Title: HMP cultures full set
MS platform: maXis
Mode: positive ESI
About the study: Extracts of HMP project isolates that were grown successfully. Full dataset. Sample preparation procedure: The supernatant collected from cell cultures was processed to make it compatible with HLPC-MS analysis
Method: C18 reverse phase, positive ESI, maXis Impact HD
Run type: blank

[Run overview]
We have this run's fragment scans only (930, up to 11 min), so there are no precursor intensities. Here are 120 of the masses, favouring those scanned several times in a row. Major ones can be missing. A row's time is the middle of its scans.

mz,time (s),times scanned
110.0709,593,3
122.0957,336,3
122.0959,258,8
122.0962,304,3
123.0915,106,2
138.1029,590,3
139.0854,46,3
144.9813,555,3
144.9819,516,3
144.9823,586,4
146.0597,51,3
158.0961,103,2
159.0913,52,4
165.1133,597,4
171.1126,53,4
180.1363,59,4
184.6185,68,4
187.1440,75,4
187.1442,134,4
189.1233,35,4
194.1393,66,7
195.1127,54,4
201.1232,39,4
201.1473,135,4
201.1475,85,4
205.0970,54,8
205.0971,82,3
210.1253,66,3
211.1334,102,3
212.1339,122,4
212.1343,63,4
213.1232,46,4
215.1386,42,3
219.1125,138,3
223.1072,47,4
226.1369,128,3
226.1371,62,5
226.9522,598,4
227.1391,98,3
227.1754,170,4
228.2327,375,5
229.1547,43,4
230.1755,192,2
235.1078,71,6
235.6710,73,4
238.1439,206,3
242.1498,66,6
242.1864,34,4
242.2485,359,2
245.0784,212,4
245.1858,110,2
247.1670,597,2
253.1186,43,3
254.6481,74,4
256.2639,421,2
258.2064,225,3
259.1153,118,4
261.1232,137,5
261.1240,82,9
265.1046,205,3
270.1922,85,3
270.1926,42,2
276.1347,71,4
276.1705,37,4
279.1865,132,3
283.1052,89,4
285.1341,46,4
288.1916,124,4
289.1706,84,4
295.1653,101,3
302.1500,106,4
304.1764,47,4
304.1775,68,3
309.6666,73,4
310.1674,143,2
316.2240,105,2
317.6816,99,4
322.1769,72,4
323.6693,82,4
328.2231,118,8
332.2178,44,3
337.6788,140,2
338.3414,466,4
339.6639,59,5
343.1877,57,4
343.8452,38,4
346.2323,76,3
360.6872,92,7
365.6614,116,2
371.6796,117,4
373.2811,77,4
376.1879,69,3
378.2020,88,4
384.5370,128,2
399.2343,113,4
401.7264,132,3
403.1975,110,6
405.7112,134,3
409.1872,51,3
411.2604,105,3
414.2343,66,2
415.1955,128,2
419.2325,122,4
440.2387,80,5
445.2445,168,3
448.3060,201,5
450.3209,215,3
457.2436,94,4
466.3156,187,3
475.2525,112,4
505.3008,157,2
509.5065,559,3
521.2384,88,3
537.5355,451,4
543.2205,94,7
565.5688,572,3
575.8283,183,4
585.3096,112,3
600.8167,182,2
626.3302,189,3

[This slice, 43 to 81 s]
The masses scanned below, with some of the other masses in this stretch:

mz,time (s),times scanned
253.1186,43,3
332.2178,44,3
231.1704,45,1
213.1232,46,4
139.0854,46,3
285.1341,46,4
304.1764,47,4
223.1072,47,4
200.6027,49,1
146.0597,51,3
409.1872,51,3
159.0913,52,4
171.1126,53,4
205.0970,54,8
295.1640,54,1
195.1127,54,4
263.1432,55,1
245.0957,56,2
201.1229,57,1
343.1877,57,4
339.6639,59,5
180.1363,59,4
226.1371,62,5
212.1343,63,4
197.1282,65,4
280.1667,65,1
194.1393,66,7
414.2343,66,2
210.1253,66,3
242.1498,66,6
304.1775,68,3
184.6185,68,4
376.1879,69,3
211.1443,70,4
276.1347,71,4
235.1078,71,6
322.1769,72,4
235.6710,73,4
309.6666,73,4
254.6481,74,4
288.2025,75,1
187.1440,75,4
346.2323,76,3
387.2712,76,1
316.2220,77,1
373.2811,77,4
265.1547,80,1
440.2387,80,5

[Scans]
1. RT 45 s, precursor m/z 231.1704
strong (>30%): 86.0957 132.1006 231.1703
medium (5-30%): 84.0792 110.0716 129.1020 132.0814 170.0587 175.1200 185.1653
C11H23N2O3+; most likely C11H22N2O3 as [M+H]+. No structure assigned.
Fragment ions:
- 231.1703: C11H23N2O3+ precursor
- 132.1006: C6H14NO2+
- 129.1020: C6H13N2O+
- 86.0957: C5H12N+

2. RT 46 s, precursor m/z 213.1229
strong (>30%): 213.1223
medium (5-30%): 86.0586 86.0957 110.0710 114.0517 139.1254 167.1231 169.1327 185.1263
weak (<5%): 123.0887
Ion formula probably C10H17N2O3+. A better scan would help confirm this.

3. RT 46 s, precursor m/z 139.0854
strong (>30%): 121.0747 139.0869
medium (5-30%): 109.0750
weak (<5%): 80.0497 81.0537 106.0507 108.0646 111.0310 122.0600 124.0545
Precursor loses H2O to 121.0747, CH2O to 109.0750. By mass alone: 109.0750 C6H9N2+. No formula scored well. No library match.

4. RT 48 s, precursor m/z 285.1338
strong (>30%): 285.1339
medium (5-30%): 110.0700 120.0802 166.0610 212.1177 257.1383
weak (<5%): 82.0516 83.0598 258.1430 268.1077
Likely CYCLO(-HIS-PHE), O=C1NC(Cc2cnc[nH]2)C(=O)NC1Cc1ccccc1 or a close isomer (C15H16N4O2, [M+H]+).
Fragment ions:
- 285.1339: C15H17N4O2+ precursor
- 268.1077: C15H14N3O2+
- 257.1383: C14H17N4O+
- 212.1177: C13H14N3+
- 166.0610: C7H8N3O2+
- 110.0700: C5H8N3+
- 83.0598: C4H7N2+

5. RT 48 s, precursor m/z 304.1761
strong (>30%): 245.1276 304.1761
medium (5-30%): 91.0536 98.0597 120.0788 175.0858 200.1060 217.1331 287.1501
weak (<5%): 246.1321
Likely N=C(N)NCCCC1NC(=O)C(Cc2ccccc2)NC1=O or a close isomer (C15H21N5O2, [M+H]+).
Fragment ions:
- 304.1761: C15H22N5O2+ precursor
- 245.1276: C14H17N2O2+
- 217.1331: C13H17N2O+
- 200.1060: C13H14NO+
- 175.0858: C10H11N2O+
- 98.0597: C5H8NO+
- 91.0536: C7H7+

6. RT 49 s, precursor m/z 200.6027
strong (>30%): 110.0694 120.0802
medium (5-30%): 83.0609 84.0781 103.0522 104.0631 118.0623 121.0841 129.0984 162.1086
No formula scored well. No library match.

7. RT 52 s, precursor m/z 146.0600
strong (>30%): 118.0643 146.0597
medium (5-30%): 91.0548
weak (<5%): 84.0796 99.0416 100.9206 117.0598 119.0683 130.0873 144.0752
The ion is C9H8NO+. A better scan would help confirm this.
Fragment ions:
- 146.0597: C9H8NO+ precursor
- 118.0643: C8H8N+
- 91.0548: C7H7+

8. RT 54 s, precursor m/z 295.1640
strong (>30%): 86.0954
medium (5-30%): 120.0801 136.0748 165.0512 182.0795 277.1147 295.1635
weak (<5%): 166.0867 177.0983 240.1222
[M+H]+ of C15H22N2O4; a weak lead is H-Leu-Tyr-OH, CC(C)CC(N)C(=O)NC(Cc1ccc(O)cc1)C(=O)O or something close to it.
Fragment ions:
- 295.1635: C15H23N2O4+ precursor
- 240.1222: C12H18NO4+
- 182.0795: C9H12NO3+
- 136.0748: C8H10NO+
- 86.0954: C5H12N+

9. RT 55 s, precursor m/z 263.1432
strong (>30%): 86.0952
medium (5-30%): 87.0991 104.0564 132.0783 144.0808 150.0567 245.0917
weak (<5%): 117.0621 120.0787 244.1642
[M+H]+ of C11H22N2O3S; a weak lead is H-Ile-Met-OH, CCC(C)C(N)C(=O)NC(CCSC)C(=O)O or something close to it. Likely class: Carboxylic acids and derivatives. A better scan would help confirm this.
Possible structures for C11H22N2O3S [M+H]+ (probability):
- H-Ile-Met-OH, CCC(C)C(N)C(=O)NC(CCSC)C(=O)O (7%)
- Leu-met, CSCCC(NC(=O)C(N)CC(C)C)C(=O)O (6%)
- something else (87%)
Fragment ions:
- 144.0808: C10H10N+
- 86.0952: C5H12N+

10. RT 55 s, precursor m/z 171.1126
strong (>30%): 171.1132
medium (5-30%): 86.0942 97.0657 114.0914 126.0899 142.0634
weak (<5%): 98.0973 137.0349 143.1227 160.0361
C8H15N2O2+; most likely C8H14N2O2 as [M+H]+. No structure assigned.

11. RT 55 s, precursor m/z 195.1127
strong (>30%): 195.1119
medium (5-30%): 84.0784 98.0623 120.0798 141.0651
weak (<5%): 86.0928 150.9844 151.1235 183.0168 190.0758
Ion formula probably C10H15N2O2+.

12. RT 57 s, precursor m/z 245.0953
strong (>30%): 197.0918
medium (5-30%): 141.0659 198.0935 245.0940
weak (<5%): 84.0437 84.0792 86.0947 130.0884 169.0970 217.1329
[M+H]+ of C10H16N2O3S; a weak lead is CSCCC1NC(=O)C2CC(O)CN2C1=O or something close to it.
Fragment ions:
- 245.0940: C10H17N2O3S+ precursor
- 197.0918: C9H13N2O3+
- 169.0970: C8H13N2O2+
- 141.0659: C6H9N2O2+

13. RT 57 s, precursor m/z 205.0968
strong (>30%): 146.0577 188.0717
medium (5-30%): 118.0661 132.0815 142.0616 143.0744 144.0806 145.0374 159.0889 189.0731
The ion is C11H13N2O2+. A better scan would help confirm this.

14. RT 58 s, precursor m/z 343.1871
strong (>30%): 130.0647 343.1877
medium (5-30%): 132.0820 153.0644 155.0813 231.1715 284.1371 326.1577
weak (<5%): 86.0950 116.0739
Ion formula probably C17H23N6O2+.
Possible structures for C17H22N6O2 [M+H]+ (probability):
- NC(N)=NCCCC1NC(=O)C(Cc2c[nH]c3ccccc23)NC1=O (14%)
- something else (86%)
Fragment ions:
- 343.1877: C17H23N6O2+ precursor
- 284.1371: C14H16N6O+•
- 231.1715: C14H21N3+•
- 155.0813: C7H11N2O2+
- 153.0644: C7H9N2O2+
- 130.0647: C9H8N+

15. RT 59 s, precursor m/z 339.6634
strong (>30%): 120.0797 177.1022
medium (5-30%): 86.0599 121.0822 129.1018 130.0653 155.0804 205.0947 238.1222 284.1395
By mass alone: 129.1018 C6H13N2O+, 86.0599 C4H8NO+. No formula scored well. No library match.

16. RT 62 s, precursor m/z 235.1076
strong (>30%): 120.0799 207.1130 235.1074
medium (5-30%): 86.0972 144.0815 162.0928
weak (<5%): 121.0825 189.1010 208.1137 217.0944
[M+H]+ of C12H14N2O3; a weak lead is CYCLO(-PHE-SER), O=C1NC(Cc2ccccc2)C(=O)NC1CO or something close to it. A better scan would help confirm this.

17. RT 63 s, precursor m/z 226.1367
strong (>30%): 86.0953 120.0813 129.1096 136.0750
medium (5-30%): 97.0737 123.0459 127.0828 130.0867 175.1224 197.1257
No formula scored well. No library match.

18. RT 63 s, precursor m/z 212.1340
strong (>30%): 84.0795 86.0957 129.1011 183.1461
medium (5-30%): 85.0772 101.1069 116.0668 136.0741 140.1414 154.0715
No formula scored well. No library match.

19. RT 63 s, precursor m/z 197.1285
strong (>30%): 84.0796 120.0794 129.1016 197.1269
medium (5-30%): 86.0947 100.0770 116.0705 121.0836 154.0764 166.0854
The ion is C10H17N2O2+. A better scan would help confirm this.
Fragment ions:
- 197.1269: C10H17N2O2+ precursor
- 166.0854: C9H12NO2+
- 129.1016: C6H13N2O+
- 116.0705: C5H10NO2+
- 84.0796: C5H10N+

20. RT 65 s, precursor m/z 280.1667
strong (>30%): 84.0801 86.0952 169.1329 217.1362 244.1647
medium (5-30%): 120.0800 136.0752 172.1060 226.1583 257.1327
By mass alone: 169.1329 C9H17N2O+, 136.0752 C8H10NO+, 84.0801 C5H10N+. Possible markers: 136.0752 (tyrosine immonium), 84.0801 (lysine or pipecolate immonium). No formula scored well. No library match.

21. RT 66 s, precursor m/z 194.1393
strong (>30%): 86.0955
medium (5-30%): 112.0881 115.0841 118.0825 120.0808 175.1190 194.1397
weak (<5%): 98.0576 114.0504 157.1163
C8H20NO4+; most likely C8H19NO4 as [M+H]+. No structure assigned. A better scan would help confirm this.
Fragment ions:
- 194.1397: C8H20NO4+ precursor
- 86.0955: C5H12N+

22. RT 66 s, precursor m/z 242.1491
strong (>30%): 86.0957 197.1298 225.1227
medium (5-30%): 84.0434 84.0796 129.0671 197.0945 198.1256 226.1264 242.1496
C11H20N3O3+; most likely C11H19N3O3 as [M+H]+. No structure assigned. A better scan would help confirm this.
Fragment ions:
- 242.1496: C11H20N3O3+ precursor
- 225.1227: C11H17N2O3+
- 86.0957: C5H12N+
- 84.0796: C5H10N+
- 84.0434: C4H6NO+

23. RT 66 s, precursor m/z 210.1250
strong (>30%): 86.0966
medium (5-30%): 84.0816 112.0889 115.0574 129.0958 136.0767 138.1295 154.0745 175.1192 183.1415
By mass alone: 86.0966 C5H12N+. Possible markers: 86.0966 (leucine or isoleucine immonium). Candidate ion formulas, none certain: C8H21NO3P+, score 0.10. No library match.

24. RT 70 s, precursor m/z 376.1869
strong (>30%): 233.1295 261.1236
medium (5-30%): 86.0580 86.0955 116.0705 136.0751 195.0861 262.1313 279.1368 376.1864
The ion is C19H26N3O5+. A better scan would help confirm this.

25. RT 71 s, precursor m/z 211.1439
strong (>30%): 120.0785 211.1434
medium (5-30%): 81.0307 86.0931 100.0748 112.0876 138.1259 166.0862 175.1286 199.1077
Ion formula probably C11H19N2O2+.

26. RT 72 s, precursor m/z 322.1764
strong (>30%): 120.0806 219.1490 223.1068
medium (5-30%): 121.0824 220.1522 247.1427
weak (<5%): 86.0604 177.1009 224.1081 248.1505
Likely Val-Phe-Gly, CC(C)C(N)C(=O)NC(Cc1ccccc1)C(=O)NCC(=O)O or a close isomer (C16H23N3O4, [M+H]+).
Fragment ions:
- 247.1427: C14H19N2O2+
- 223.1068: C11H15N2O3+
- 219.1490: C13H19N2O+
- 177.1009: C10H13N2O+
- 86.0604: C4H8NO+

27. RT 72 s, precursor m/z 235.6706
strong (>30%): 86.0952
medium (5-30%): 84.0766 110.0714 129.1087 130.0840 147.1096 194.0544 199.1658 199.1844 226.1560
No formula scored well. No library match.

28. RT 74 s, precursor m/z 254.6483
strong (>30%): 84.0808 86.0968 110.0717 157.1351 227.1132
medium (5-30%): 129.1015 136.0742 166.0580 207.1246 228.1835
No formula scored well. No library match.

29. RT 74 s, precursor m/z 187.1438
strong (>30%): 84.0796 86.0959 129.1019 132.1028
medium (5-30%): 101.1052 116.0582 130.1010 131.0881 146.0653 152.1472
C9H19N2O2+; most likely C9H18N2O2 as [M+H]+. No structure assigned. A better scan would help confirm this.
Fragment ions:
- 129.1019: C6H13N2O+
- 86.0959: C5H12N+
- 84.0796: C5H10N+

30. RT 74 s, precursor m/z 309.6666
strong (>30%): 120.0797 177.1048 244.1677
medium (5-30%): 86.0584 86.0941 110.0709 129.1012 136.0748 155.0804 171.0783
No formula scored well. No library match.

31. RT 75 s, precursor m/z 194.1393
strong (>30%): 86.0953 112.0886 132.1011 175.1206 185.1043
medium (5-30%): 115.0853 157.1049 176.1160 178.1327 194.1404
C8H20NO4+; most likely C8H19NO4 as [M+H]+. No structure assigned. A better scan would help confirm this.
Fragment ions:
- 132.1011: C6H14NO2+
- 86.0953: C5H12N+

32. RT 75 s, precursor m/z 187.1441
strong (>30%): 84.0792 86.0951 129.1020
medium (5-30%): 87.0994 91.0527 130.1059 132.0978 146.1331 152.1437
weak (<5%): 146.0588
The ion is C9H19N2O2+. A better scan would help confirm this.

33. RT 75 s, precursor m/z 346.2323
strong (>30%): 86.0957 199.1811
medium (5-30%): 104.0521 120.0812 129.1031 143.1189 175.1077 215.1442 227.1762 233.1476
Ion formula probably C16H32N3O5+. A better scan would help confirm this.

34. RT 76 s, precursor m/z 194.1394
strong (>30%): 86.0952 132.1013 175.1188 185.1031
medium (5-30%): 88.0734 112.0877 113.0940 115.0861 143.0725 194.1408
By mass alone: 132.1013 C6H14NO2+, 115.0861 C5H11N2O+. No formula scored well. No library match.

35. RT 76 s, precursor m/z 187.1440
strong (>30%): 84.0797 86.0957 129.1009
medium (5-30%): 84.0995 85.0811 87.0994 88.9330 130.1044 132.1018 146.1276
C9H19N2O2+; most likely C9H18N2O2 as [M+H]+. No structure assigned. A better scan would help confirm this.
Fragment ions:
- 132.1018: C6H14NO2+
- 129.1009: C6H13N2O+
- 86.0957: C5H12N+
- 84.0797: C5H10N+

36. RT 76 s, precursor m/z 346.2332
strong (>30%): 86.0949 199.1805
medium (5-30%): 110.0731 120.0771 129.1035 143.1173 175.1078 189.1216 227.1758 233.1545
Ion formula probably C16H32N3O5+. A better scan would help confirm this.

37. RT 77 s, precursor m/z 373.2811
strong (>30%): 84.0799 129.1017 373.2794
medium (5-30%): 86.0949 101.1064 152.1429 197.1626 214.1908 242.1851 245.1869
Comes out with scan 29, and together they fit one molecule, C9H18N2O2, as [M+H]+ there and [2M+H]+ here. Going by this scan only: [M+H]+ of C18H36N4O4; a weak lead is Lys-Ile-Leu, CCC(C)C(NC(=O)C(N)CCCCN)C(=O)NC(CC(C)C)C(=O)O or something close to it.
Fragment ions:
- 373.2794: C18H37N4O4+ precursor
- 242.1851: C12H24N3O2+
- 214.1908: C11H24N3O+
- 152.1429: C10H18N+
- 129.1017: C6H13N2O+
- 101.1064: C5H13N2+
- 84.0799: C5H10N+

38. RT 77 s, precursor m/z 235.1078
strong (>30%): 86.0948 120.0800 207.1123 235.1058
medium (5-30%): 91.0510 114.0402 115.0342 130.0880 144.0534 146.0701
C12H15N2O3+; most likely C12H14N2O3 as [M+H]+. No structure assigned. A better scan would help confirm this.
Possible structures for C12H14N2O3 [M+H]+ (probability):
- CYCLO(-PHE-SER), O=C1NC(Cc2ccccc2)C(=O)NC1CO (12%)
- something else (88%)
Fragment ions:
- 235.1058: C12H15N2O3+ precursor
- 207.1123: C11H15N2O2+

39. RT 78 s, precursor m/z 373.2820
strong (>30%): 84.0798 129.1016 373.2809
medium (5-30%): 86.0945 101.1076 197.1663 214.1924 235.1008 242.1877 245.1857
Comes out with scan 29, and together they fit one molecule, C9H18N2O2, as [M+H]+ there and [2M+H]+ here. Without that clue: [M+H]+ of C18H36N4O4; a weak lead is Leu-Lys-Leu, CC(C)CC(N)C(=O)NC(CCCCN)C(=O)NC(CC(C)C)C(=O)O or something close to it.
Fragment ions:
- 373.2809: C18H37N4O4+ precursor
- 245.1857: C12H25N2O3+
- 129.1016: C6H13N2O+
- 101.1076: C5H13N2+
- 84.0798: C5H10N+

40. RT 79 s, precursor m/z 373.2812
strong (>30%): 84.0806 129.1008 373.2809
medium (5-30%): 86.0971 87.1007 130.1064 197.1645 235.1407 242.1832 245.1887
Appears at about the same time as scan 29, and the two masses fit one molecule, C9H18N2O2, as [M+H]+ there and [2M+H]+ here. So this ion is probably C18H37N4O4+.
Possible structures for C18H36N4O4 [M+H]+ (probability):
- Lys-Ile-Leu, CCC(C)C(NC(=O)C(N)CCCCN)C(=O)NC(CC(C)C)C(=O)O (22%)
- Lys-Ile-Ile, CCC(C)C(NC(=O)C(NC(=O)C(N)CCCCN)C(C)CC)C(=O)O (12%)
- Lys-Leu-Leu, CC(C)CC(NC(=O)C(CC(C)C)NC(=O)C(N)CCCCN)C(=O)O (8%)
- Lys-Leu-Ile, CCC(C)C(NC(=O)C(CC(C)C)NC(=O)C(N)CCCCN)C(=O)O (4%)
- something else (54%)
Fragment ions:
- 373.2809: C18H37N4O4+ precursor
- 197.1645: C11H21N2O+
- 129.1008: C6H13N2O+
- 84.0806: C5H10N+

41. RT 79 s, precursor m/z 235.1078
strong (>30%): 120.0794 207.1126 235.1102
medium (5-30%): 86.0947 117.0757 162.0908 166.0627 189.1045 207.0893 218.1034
[M+H]+ of C12H14N2O3; a weak lead is CYCLO(-PHE-SER), O=C1NC(Cc2ccccc2)C(=O)NC1CO or something close to it. A better scan would help confirm this.
Fragment ions:
- 207.1126: C11H15N2O2+
- 162.0908: C10H12NO+

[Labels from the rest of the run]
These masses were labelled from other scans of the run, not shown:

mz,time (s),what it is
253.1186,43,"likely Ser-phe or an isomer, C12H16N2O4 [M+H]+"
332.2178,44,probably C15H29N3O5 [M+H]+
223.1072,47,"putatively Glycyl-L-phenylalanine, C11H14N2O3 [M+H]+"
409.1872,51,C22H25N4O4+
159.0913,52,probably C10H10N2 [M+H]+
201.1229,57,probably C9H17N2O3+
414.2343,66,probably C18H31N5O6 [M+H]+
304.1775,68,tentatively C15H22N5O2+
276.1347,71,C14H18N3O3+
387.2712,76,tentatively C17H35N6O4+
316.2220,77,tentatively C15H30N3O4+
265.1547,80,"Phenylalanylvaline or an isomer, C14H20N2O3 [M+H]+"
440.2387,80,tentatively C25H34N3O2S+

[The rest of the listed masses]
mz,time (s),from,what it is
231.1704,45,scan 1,probably C11H22N2O3 [M+H]+
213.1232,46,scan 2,tentatively C10H17N2O3+
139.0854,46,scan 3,unknown
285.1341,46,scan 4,"likely CYCLO(-HIS-PHE) or an isomer, C15H16N4O2 [M+H]+"
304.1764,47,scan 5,"likely N=C(N)NCCCC1NC(=O)C(Cc2ccccc2)NC1=O or an isomer, C15H21N5O2 [M+H]+"
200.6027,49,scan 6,unknown
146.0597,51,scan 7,probably C9H8NO+
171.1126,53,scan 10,probably C8H14N2O2 [M+H]+
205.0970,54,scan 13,probably C11H13N2O2+
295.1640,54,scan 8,"tentatively H-Leu-Tyr-OH or an isomer, C15H22N2O4 [M+H]+"
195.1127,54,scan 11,tentatively C10H15N2O2+
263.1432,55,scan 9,"tentatively H-Ile-Met-OH or an isomer, C11H22N2O3S [M+H]+"
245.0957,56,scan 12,"tentatively CSCCC1NC(=O)C2CC(O)CN2C1=O or an isomer, C10H16N2O3S [M+H]+"
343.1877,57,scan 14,tentatively C17H23N6O2+
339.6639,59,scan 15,unknown
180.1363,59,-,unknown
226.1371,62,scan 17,unknown
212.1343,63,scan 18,unknown
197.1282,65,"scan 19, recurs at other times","probably C10H17N2O2+ (perhaps background, or a peak's tail)"
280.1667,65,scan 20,unknown
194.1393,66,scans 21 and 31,probably C8H19NO4 [M+H]+
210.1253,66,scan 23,unknown
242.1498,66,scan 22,probably C11H19N3O3 [M+H]+
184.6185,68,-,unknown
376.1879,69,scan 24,probably C19H26N3O5+
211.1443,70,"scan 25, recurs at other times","tentatively C11H19N2O2+ (perhaps background, or a peak's tail)"
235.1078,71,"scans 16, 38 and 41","tentatively CYCLO(-PHE-SER) or an isomer, C12H14N2O3 [M+H]+"
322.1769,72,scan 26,"likely Val-Phe-Gly or an isomer, C16H23N3O4 [M+H]+"
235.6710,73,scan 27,unknown
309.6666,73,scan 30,unknown
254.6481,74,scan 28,unknown
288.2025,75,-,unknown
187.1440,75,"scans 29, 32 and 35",probably C9H18N2O2 [M+H]+
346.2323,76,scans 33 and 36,tentatively C16H32N3O5+
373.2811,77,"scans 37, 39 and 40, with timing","tentatively Lys-Ile-Leu or an isomer, C18H36N4O4 [M+H]+, though it may just be [2M+H]+ of the molecule that gives 187.1440 (C9H18N2O2)"